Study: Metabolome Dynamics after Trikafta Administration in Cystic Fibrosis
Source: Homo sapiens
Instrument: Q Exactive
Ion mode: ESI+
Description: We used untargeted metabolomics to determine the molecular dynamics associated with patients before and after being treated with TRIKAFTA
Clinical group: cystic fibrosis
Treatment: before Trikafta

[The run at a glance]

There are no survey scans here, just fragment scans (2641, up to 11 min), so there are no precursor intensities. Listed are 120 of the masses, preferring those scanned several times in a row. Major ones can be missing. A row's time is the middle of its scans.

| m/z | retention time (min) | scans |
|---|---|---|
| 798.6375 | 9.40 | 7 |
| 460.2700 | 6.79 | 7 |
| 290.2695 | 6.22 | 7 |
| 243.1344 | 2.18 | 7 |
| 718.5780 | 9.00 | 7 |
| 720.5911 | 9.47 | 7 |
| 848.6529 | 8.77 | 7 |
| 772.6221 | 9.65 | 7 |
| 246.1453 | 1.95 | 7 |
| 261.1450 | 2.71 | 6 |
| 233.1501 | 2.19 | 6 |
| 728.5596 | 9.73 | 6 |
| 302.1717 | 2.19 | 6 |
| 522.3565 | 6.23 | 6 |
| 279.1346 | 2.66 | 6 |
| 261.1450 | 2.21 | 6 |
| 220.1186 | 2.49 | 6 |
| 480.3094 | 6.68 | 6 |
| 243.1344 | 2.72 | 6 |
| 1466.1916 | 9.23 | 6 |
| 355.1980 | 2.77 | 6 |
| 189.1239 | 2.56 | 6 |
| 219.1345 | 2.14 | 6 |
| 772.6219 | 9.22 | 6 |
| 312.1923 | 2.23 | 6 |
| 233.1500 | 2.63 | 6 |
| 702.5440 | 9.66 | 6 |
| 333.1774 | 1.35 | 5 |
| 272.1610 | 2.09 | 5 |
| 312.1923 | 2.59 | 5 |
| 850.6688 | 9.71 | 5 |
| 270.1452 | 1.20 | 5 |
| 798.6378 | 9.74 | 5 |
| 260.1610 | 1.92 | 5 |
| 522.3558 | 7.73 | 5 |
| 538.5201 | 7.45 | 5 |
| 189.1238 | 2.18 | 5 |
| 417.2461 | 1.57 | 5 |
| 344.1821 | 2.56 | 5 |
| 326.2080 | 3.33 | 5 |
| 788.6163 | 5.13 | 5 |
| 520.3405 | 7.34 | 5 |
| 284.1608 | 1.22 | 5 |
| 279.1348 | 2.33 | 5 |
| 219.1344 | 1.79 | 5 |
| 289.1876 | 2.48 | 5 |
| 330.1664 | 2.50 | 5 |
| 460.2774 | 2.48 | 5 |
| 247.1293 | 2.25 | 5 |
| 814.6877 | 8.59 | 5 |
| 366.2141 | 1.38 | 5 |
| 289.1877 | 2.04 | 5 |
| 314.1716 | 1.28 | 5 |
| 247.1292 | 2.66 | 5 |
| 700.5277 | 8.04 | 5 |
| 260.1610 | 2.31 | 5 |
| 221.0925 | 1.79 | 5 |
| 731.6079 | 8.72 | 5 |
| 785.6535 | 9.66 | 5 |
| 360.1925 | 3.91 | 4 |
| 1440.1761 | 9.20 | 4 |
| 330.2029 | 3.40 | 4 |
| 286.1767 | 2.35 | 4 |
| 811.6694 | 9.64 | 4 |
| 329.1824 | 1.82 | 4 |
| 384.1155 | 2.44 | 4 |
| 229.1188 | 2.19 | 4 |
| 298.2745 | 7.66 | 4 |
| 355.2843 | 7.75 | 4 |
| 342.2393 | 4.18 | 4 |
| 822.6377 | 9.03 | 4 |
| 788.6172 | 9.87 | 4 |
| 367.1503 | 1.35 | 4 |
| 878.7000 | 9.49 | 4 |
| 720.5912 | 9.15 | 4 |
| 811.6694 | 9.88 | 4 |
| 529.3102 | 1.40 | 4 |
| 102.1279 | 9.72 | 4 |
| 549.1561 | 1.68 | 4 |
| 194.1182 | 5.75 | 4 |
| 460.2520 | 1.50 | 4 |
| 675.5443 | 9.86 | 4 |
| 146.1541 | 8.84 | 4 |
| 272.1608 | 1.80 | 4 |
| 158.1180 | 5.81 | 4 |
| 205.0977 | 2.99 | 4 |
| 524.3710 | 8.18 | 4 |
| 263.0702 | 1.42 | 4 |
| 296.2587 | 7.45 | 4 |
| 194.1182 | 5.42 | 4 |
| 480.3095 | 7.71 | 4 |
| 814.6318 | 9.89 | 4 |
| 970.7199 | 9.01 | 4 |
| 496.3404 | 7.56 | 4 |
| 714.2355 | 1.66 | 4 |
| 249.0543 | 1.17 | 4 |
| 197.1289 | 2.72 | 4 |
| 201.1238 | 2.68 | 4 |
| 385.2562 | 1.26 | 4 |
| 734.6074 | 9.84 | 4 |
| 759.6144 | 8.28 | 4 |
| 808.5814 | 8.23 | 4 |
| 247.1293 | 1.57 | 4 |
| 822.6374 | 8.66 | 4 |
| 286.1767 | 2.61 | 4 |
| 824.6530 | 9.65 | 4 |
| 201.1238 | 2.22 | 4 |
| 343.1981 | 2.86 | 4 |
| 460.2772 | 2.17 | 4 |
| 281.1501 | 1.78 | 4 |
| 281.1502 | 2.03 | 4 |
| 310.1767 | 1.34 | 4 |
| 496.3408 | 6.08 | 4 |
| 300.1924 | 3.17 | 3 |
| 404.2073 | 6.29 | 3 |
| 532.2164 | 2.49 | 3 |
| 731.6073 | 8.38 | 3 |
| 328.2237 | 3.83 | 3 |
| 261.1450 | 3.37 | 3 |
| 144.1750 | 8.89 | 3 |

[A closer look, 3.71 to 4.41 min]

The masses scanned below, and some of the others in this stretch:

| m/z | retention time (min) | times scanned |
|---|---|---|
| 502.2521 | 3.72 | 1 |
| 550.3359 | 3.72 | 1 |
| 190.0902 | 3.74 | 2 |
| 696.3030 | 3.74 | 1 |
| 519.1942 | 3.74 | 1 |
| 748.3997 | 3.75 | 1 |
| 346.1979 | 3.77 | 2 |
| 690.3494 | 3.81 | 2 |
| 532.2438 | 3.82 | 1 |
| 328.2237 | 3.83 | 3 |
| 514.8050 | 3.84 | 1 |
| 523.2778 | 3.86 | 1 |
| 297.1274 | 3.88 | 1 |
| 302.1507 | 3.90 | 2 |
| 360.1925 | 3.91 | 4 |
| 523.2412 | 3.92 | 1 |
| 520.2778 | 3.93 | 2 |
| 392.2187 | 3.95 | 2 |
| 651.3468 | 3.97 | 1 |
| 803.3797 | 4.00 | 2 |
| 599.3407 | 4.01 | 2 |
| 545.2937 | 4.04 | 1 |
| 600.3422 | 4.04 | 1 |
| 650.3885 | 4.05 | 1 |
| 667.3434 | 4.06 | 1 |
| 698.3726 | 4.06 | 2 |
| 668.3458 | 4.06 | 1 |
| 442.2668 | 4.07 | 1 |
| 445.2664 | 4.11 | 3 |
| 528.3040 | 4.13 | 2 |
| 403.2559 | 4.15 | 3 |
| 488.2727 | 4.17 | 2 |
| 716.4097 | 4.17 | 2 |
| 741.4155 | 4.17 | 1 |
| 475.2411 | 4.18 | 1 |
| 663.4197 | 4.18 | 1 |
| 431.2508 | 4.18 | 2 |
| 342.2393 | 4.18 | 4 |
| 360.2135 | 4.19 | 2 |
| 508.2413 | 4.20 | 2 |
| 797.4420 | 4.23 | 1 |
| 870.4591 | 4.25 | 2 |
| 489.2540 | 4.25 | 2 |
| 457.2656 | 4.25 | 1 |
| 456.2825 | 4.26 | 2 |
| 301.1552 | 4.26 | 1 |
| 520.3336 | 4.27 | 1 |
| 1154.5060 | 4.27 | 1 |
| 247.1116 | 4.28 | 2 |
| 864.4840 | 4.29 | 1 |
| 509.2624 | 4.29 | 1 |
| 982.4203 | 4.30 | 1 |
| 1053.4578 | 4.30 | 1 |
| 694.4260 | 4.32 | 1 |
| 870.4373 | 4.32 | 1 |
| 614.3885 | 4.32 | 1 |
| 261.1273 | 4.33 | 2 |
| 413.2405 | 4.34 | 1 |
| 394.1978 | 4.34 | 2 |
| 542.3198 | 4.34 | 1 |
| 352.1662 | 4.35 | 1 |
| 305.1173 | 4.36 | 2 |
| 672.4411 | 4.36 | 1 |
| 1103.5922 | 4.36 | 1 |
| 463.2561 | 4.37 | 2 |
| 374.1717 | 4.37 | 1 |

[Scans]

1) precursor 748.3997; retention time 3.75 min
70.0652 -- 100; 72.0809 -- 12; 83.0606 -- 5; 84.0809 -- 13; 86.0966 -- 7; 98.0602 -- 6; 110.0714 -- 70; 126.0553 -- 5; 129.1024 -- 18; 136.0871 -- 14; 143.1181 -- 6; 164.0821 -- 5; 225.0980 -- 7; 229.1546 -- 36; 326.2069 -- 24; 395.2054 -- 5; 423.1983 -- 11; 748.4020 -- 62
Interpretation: Low-mass fragments fit 143.1181 C7H15N2O+, 136.0871 C7H10N3+, 129.1024 C6H13N2O+, 126.0553 C6H8NO2+, 110.0714 C5H8N3+, 98.0602 C5H8NO+, 86.0966 C5H12N+, 84.0809 C5H10N+, 72.0809 C4H10N+, 70.0652 C4H8N+.

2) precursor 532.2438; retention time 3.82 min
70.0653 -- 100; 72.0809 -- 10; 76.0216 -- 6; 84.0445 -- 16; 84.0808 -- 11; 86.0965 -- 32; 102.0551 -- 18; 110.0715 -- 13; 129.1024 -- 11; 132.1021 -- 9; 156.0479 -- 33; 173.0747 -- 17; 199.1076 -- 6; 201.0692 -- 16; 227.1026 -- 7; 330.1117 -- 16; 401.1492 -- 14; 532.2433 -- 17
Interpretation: C22H38N5O8S+; most likely C22H37N5O8S as [M+H]+. No structure assigned. Likely class: Polypeptides.
Assigned peaks:
70.0653 C4H8N+
72.0809 C4H10N+
76.0216 C2H6NS+
84.0445 C4H6NO+
84.0808 C5H10N+
86.0965 C5H12N+
102.0551 C4H8NO2+
110.0715 C5H8N3+
129.1024 C6H13N2O+
132.1021 C6H14NO2+
156.0479 C7H10NOS+
173.0747 C7H13N2OS+
199.1076 C9H15N2O3+
227.1026 C10H15N2O4+
330.1117 C13H20N3O5S+
401.1492 C16H25N4O6S+
532.2433 C22H38N5O8S+ (precursor)
Structure candidates for C22H37N5O8S [M+H]+, most likely first:
CC(C)CC(NC(=O)C(CCC(=O)O)NC(=O)C1CCCN1C(=O)C(N)CS)C(=O)NC(C)C(=O)O (in silico) (12%)
CCC(C)C(NC(=O)C(CCC(=O)O)NC(=O)C(CS)NC(=O)C1CCCN1)C(=O)NC(C)C(=O)O (in silico) (3%)
not listed (85%)

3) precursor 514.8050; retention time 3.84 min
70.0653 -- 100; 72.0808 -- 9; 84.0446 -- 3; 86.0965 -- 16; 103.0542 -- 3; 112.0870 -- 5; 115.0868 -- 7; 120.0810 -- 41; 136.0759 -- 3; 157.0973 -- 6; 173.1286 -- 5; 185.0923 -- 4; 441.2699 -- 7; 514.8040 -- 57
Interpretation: Low-mass fragments fit 157.0973 C7H13N2O2+, 120.0810 C8H10N+, 115.0868 C5H11N2O+, 86.0965 C5H12N+, 72.0808 C4H10N+, 70.0653 C4H8N+.

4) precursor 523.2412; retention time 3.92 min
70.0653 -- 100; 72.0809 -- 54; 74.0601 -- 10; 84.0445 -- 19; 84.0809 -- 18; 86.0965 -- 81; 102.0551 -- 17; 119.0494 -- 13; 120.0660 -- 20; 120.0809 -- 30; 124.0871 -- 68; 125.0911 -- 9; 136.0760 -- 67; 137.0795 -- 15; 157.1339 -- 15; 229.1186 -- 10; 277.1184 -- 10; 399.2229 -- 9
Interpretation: C24H35N4O9+; most likely C24H34N4O9 as [M+H]+. No structure assigned.
Assigned peaks:
70.0653 C4H8N+
72.0809 C4H10N+
74.0601 C3H8NO+
84.0445 C4H6NO+
84.0809 C5H10N+
86.0965 C5H12N+
102.0551 C4H8NO2+
119.0494 C8H7O+
120.0660 C4H10NO3+
120.0809 C8H10N+
124.0871 C6H10N3+
136.0760 C8H10NO+
157.1339 C8H17N2O+
229.1186 C10H17N2O4+
277.1184 C14H17N2O4+
399.2229 C18H31N4O6+

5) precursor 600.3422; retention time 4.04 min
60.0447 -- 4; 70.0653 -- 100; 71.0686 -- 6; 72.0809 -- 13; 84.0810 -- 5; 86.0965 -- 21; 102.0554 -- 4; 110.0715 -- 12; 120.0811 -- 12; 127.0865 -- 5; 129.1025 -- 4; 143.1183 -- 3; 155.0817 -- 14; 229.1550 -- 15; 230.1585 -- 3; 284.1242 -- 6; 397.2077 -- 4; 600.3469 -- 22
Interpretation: C27H47N6O9+; most likely C27H46N6O9 as [M+H]+. No structure assigned. Likely class: Polypeptides. What was isolated is the M+1 isotope of that ion.

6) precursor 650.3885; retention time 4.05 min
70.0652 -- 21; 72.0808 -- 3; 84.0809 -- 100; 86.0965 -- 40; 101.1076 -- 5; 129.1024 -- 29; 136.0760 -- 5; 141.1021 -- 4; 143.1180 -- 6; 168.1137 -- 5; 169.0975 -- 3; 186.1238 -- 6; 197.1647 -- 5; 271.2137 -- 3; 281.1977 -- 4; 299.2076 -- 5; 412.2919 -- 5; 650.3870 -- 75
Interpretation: C31H52N7O8+; most likely C31H51N7O8 as [M+H]+. No structure assigned. Likely class: Polypeptides.
Assigned peaks:
70.0652 C4H8N+
84.0809 C5H10N+
86.0965 C5H12N+
101.1076 C5H13N2+
129.1024 C6H13N2O+
136.0760 C8H10NO+
141.1021 C7H13N2O+
143.1180 C7H15N2O+
168.1137 C8H14N3O+
186.1238 C8H16N3O2+
197.1647 C11H21N2O+
299.2076 C14H27N4O3+
650.3870 C31H52N7O8+ (precursor)

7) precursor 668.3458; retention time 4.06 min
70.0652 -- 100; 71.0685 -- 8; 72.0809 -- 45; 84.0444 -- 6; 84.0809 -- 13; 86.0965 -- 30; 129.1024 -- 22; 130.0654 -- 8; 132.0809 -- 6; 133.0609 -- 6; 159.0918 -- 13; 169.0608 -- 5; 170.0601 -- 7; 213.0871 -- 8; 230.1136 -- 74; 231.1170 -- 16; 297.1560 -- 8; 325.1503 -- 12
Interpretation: C29H47N8O10+; most likely C29H46N8O10 as [M+H]+. No structure assigned. Likely class: Polypeptides. What was isolated is the M+1 isotope of that ion.

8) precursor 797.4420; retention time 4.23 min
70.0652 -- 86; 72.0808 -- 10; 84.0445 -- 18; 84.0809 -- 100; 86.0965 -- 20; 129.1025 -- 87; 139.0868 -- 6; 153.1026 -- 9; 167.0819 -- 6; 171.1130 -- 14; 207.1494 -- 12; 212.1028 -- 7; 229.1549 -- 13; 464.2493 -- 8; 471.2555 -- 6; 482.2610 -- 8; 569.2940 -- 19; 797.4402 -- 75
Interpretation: Low-mass fragments fit 171.1130 C8H15N2O2+, 167.0819 C8H11N2O2+, 153.1026 C8H13N2O+, 139.0868 C7H11N2O+, 129.1025 C6H13N2O+, 86.0965 C5H12N+, 84.0809 C5H10N+, 84.0445 C4H6NO+, 72.0808 C4H10N+, 70.0652 C4H8N+.

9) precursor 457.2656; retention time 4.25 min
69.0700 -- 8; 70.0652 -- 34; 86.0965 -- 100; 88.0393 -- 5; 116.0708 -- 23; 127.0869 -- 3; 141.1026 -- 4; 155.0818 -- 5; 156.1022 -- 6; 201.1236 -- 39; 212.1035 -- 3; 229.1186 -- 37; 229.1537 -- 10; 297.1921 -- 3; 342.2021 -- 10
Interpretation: Best ion formula, uncertain: C21H37N4O7+. This spectrum alone may not be enough to confirm it.
Assigned peaks:
69.0700 C5H9+
70.0652 C4H8N+
86.0965 C5H12N+
88.0393 C3H6NO2+
116.0708 C5H10NO2+
141.1026 C7H13N2O+
155.0818 C7H11N2O2+
156.1022 C8H14NO2+
201.1236 C9H17N2O3+
229.1186 C10H17N2O4+
342.2021 C16H28N3O5+

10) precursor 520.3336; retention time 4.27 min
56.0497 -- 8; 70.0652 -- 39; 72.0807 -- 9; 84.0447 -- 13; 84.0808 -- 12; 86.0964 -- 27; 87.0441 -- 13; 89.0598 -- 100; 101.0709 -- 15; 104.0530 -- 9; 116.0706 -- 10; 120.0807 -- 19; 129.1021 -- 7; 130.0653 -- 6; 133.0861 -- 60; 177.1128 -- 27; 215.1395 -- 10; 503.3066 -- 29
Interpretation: Best ion formula, uncertain: C22H50NO12+. This scan alone may not settle the call.
Assigned peaks:
87.0441 C4H7O2+
89.0598 C4H9O2+
133.0861 C6H13O3+
177.1128 C8H17O4+
503.3066 C22H47O12+ (NH3 lost)

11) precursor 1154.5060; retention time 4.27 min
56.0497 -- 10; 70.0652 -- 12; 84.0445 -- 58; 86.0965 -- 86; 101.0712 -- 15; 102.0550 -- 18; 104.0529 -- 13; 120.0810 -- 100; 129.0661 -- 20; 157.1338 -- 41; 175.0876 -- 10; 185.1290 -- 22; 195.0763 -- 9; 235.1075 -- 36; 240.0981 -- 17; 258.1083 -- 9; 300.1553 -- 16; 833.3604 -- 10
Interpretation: Low-mass fragments fit 157.1338 C8H17N2O+, 129.0661 C5H9N2O2+, 120.0810 C8H10N+, 102.0550 C4H8NO2+, 101.0712 C4H9N2O+, 86.0965 C5H12N+, 84.0445 C4H6NO+, 70.0652 C4H8N+, 56.0497 C3H6N+.

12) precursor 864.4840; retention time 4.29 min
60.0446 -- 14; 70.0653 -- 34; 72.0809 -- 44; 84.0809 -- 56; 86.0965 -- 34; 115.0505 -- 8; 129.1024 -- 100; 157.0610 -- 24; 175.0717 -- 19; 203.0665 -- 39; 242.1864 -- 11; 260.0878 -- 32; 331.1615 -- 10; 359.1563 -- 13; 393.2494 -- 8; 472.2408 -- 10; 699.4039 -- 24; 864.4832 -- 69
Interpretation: Low-mass fragments fit 157.0610 C6H9N2O3+, 129.1024 C6H13N2O+, 115.0505 C4H7N2O2+, 86.0965 C5H12N+, 84.0809 C5H10N+, 72.0809 C4H10N+, 70.0653 C4H8N+, 60.0446 C2H6NO+.

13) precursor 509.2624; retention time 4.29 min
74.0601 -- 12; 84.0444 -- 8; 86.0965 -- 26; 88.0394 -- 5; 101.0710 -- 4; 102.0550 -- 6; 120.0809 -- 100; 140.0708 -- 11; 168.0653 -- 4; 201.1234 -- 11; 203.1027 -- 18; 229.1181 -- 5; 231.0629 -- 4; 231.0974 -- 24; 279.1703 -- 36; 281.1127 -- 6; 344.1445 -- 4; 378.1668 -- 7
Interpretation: Low-mass fragments fit 140.0708 C7H10NO2+, 120.0809 C8H10N+, 102.0550 C4H8NO2+, 86.0965 C5H12N+, 84.0444 C4H6NO+, 74.0601 C3H8NO+.

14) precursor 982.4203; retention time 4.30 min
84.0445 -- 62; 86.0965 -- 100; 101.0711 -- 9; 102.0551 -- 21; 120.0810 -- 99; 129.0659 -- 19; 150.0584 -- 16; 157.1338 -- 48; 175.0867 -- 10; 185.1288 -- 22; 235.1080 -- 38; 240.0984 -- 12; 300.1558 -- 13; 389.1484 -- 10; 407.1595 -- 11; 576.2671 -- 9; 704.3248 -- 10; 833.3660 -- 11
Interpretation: C42H64N9O16S+; most likely C42H63N9O16S as [M+H]+. No structure assigned.
Assigned peaks:
84.0445 C4H6NO+
86.0965 C5H12N+
101.0711 C4H9N2O+
102.0551 C4H8NO2+
120.0810 C8H10N+
129.0659 C5H9N2O2+
150.0584 C5H12NO2S+
157.1338 C8H17N2O+
175.0867 C10H11N2O+
185.1288 C9H17N2O2+

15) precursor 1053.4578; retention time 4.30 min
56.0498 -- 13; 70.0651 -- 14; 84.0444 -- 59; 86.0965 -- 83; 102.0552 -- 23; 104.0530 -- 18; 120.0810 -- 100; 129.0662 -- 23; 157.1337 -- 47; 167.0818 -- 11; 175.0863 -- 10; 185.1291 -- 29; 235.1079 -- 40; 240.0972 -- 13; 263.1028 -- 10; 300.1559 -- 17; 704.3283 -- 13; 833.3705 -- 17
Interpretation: Best ion formula, uncertain: C45H69N10O17S+.
Assigned peaks:
56.0498 C3H6N+
70.0651 C4H8N+
84.0444 C4H6NO+
86.0965 C5H12N+
102.0552 C4H8NO2+
104.0530 C4H10NS+
120.0810 C8H10N+
129.0662 C5H9N2O2+
157.1337 C8H17N2O+
175.0863 C10H11N2O+
185.1291 C9H17N2O2+

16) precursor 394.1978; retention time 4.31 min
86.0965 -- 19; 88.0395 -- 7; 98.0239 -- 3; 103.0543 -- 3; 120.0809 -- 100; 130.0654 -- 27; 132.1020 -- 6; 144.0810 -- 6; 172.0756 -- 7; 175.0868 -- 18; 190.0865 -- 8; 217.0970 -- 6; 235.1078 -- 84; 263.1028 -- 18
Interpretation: C19H28N3O6+; most likely C19H27N3O6 as [M+H]+. No structure assigned. Likely class: Polypeptides.
Assigned peaks:
86.0965 C5H12N+
88.0395 C3H6NO2+
120.0809 C8H10N+
130.0654 C9H8N+
132.1020 C6H14NO2+
144.0810 C10H10N+
172.0756 C11H10NO+
175.0868 C10H11N2O+
190.0865 C11H12NO2+
217.0970 C12H13N2O2+
235.1078 C12H15N2O3+
263.1028 C13H15N2O4+

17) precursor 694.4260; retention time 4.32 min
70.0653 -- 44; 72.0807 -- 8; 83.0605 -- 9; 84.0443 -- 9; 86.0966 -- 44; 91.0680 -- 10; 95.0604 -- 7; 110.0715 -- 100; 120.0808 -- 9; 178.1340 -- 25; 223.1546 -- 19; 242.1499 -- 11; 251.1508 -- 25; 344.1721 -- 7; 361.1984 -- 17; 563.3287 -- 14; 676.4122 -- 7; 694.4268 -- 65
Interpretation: C32H56N9O8+; most likely C32H55N9O8 as [M+H]+. No structure assigned.
Assigned peaks:
70.0653 C4H8N+
72.0807 C4H10N+
83.0605 C4H7N2+
84.0443 C4H6NO+
86.0966 C5H12N+
95.0604 C5H7N2+
110.0715 C5H8N3+
120.0808 C8H10N+
178.1340 C10H16N3+
242.1499 C11H20N3O3+
251.1508 C12H19N4O2+
563.3287 C26H43N8O6+
676.4122 C32H54N9O7+ (H2O lost)
694.4268 C32H56N9O8+ (precursor)

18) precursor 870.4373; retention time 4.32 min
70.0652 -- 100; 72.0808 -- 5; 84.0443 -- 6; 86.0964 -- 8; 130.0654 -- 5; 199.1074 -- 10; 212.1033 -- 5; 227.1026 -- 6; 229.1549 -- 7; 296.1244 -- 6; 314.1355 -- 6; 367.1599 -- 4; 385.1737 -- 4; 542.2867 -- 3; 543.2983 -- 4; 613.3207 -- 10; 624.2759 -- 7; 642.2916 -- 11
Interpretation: Low-mass fragments fit 86.0964 C5H12N+, 84.0443 C4H6NO+, 72.0808 C4H10N+, 70.0652 C4H8N+.

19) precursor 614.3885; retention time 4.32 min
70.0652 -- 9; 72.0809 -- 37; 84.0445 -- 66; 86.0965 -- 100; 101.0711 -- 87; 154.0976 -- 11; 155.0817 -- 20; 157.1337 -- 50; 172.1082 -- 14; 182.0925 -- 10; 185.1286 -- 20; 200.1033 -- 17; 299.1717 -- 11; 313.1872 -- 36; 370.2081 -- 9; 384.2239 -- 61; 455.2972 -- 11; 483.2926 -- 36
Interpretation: [M+H]+ of C28H51N7O8; a weak lead is CCC(C)C(NC(=O)C(NC(=O)C(C)NC(=O)C(C)N)C(C)C)C(=O)NC(CCC(N)=O)C(=O)NC(CC(C)C)C(=O)O or something close to it. Likely class: Carboxylic acids and derivatives.
Assigned peaks:
70.0652 C4H8N+
72.0809 C4H10N+
84.0445 C4H6NO+
86.0965 C5H12N+
101.0711 C4H9N2O+
154.0976 C7H12N3O+
155.0817 C7H11N2O2+
157.1337 C8H17N2O+
172.1082 C7H14N3O2+
182.0925 C8H12N3O2+
185.1286 C9H17N2O2+
200.1033 C8H14N3O3+
370.2081 C16H28N5O5+
384.2239 C17H30N5O5+
455.2972 C21H39N6O5+
483.2926 C22H39N6O6+

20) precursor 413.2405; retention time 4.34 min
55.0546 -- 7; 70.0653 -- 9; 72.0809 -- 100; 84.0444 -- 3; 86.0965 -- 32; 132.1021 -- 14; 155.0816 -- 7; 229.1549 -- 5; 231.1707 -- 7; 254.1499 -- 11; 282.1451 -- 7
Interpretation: C19H33N4O6+; most likely C19H32N4O6 as [M+H]+. No structure assigned.
Assigned peaks:
55.0546 C4H7+
70.0653 C4H8N+
72.0809 C4H10N+
86.0965 C5H12N+
132.1021 C6H14NO2+
155.0816 C7H11N2O2+
229.1549 C11H21N2O3+
231.1707 C11H23N2O3+
254.1499 C12H20N3O3+
282.1451 C13H20N3O4+

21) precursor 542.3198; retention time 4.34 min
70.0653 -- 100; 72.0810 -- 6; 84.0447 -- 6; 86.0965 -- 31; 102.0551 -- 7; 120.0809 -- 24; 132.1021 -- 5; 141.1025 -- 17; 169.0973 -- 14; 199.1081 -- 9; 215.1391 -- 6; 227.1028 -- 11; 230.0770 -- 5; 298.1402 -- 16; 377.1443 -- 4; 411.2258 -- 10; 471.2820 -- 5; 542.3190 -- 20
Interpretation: C25H44N5O8+; most likely C25H43N5O8 as [M+H]+. No structure assigned.
Assigned peaks:
70.0653 C4H8N+
72.0810 C4H10N+
84.0447 C4H6NO+
86.0965 C5H12N+
102.0551 C4H8NO2+
120.0809 C8H10N+
132.1021 C6H14NO2+
141.1025 C7H13N2O+
169.0973 C8H13N2O2+
199.1081 C9H15N2O3+
215.1391 C10H19N2O3+
227.1028 C10H15N2O4+
230.0770 C8H12N3O5+
298.1402 C13H20N3O5+
471.2820 C22H39N4O7+ (C3H5NO lost)
542.3190 C25H44N5O8+ (precursor)

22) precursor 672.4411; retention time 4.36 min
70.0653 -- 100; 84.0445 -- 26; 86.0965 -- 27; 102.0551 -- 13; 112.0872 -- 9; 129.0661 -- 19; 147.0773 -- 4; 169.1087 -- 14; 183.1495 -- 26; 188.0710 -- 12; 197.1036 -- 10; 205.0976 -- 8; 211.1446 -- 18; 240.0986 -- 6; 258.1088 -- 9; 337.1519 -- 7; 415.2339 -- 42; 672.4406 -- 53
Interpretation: Best ion formula, uncertain: C30H58N9O8+.
Assigned peaks:
70.0653 C4H8N+
84.0445 C4H6NO+
86.0965 C5H12N+
102.0551 C4H8NO2+
112.0872 C5H10N3+
129.0661 C5H9N2O2+
147.0773 C5H11N2O3+
169.1087 C7H13N4O+
183.1495 C10H19N2O+
188.0710 C11H10NO2+
197.1036 C8H13N4O2+
205.0976 C11H13N2O2+
211.1446 C11H19N2O2+
258.1088 C10H16N3O5+
415.2339 C21H35O8+
672.4406 C30H58N9O8+ (precursor)

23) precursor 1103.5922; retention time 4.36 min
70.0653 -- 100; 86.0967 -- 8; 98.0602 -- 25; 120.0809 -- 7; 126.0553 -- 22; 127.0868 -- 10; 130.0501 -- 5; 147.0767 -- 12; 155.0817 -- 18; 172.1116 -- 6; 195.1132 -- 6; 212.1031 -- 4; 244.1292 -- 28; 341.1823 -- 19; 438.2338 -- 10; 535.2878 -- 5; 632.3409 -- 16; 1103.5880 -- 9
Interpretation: Low-mass fragments fit 172.1116 C12H14N+, 155.0817 C7H11N2O2+, 147.0767 C5H11N2O3+, 130.0501 C5H8NO3+, 127.0868 C6H11N2O+, 126.0553 C6H8NO2+, 120.0809 C8H10N+, 98.0602 C5H8NO+, 86.0967 C5H12N+, 70.0653 C4H8N+.

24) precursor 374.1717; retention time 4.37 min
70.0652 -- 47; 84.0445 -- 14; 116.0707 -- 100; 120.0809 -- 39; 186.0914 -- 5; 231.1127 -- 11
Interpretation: [M+H]+ of C19H23N3O5; a weak lead is O=C1CCC(C(=O)NC(Cc2ccccc2)C(=O)N2CCCC2C(=O)O)N1 or something close to it.
Assigned peaks:
70.0652 C4H8N+
84.0445 C4H6NO+
116.0707 C5H10NO2+
120.0809 C8H10N+
186.0914 C12H12NO+
231.1127 C13H15N2O2+

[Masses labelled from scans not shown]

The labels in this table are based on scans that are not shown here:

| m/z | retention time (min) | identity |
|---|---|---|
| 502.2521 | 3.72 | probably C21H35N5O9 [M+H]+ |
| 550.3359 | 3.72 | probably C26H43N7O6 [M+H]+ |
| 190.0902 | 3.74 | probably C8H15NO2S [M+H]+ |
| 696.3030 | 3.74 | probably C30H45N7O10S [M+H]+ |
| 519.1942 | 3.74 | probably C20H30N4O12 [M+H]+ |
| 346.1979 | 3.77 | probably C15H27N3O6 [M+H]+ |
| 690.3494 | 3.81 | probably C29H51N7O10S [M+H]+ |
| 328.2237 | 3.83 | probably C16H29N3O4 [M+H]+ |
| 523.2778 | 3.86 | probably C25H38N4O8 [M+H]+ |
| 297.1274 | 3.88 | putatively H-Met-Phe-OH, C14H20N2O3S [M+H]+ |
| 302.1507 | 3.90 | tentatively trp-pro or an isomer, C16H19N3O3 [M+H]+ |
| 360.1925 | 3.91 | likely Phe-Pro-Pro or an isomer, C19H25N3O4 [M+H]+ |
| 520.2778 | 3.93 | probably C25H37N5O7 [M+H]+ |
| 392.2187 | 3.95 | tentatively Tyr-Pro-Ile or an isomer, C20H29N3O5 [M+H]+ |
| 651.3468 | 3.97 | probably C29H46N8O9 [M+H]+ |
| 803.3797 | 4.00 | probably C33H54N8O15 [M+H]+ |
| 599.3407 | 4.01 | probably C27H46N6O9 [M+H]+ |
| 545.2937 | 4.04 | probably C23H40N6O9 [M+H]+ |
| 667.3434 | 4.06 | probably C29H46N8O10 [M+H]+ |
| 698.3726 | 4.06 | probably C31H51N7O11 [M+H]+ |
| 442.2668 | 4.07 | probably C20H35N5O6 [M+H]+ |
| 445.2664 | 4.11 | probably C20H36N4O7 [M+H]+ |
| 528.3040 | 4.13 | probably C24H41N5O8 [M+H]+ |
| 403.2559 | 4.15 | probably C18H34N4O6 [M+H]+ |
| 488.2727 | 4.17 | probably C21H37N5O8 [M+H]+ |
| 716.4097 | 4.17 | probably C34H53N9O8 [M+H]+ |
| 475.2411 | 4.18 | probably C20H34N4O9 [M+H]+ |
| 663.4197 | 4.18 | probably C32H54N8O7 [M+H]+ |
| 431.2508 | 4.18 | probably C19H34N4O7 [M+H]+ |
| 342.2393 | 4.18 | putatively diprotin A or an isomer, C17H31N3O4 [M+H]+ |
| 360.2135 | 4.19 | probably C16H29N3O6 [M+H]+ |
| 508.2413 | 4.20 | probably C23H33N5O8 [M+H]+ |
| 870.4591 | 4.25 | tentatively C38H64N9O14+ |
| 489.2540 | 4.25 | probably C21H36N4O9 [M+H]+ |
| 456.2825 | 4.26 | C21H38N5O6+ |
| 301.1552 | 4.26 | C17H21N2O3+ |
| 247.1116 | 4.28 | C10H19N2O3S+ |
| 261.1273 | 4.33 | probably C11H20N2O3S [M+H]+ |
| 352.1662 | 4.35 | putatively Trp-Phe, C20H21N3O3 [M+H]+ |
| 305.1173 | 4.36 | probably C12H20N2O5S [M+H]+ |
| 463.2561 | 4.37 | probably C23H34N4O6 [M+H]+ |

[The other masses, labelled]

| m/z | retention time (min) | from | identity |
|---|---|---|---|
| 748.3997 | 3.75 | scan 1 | not assigned |
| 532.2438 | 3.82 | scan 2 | probably C22H37N5O8S [M+H]+ |
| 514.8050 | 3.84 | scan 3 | not assigned |
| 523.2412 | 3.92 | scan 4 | probably C24H34N4O9 [M+H]+ |
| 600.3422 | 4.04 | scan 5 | perhaps an isotope peak of C27H47N6O9+ |
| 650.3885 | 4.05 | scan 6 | probably C31H51N7O8 [M+H]+ |
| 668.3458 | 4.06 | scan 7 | perhaps an isotope peak of C29H47N8O10+ |
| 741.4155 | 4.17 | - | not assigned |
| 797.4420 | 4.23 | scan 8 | not assigned |
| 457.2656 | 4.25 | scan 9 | tentatively C21H37N4O7+ |
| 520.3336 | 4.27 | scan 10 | tentatively C22H50NO12+ |
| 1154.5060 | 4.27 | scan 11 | not assigned |
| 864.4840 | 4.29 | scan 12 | not assigned |
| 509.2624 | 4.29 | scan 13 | not assigned |
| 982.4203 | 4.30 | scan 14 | probably C42H63N9O16S [M+H]+ |
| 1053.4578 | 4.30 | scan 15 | tentatively C45H69N10O17S+ |
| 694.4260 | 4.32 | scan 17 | probably C32H55N9O8 [M+H]+ |
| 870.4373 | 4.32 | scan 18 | not assigned |
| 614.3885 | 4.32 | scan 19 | tentatively CCC(C)C(NC(=O)C(NC(=O)C(C)NC(=O)C(C)N)C(C)C)C(=O)NC(CCC(N)=O)C(=O)NC(CC(C)C)C(=O)O or an isomer, C28H51N7O8 [M+H]+ |
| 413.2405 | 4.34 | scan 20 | probably C19H32N4O6 [M+H]+ |
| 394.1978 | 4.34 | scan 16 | probably C19H27N3O6 [M+H]+ |
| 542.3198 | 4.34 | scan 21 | probably C25H43N5O8 [M+H]+ |
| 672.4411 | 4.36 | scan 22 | tentatively C30H58N9O8+ |
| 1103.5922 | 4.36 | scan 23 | not assigned |
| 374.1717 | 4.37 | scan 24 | tentatively O=C1CCC(C(=O)NC(Cc2ccccc2)C(=O)N2CCCC2C(=O)O)N1 or an isomer, C19H23N3O5 [M+H]+ |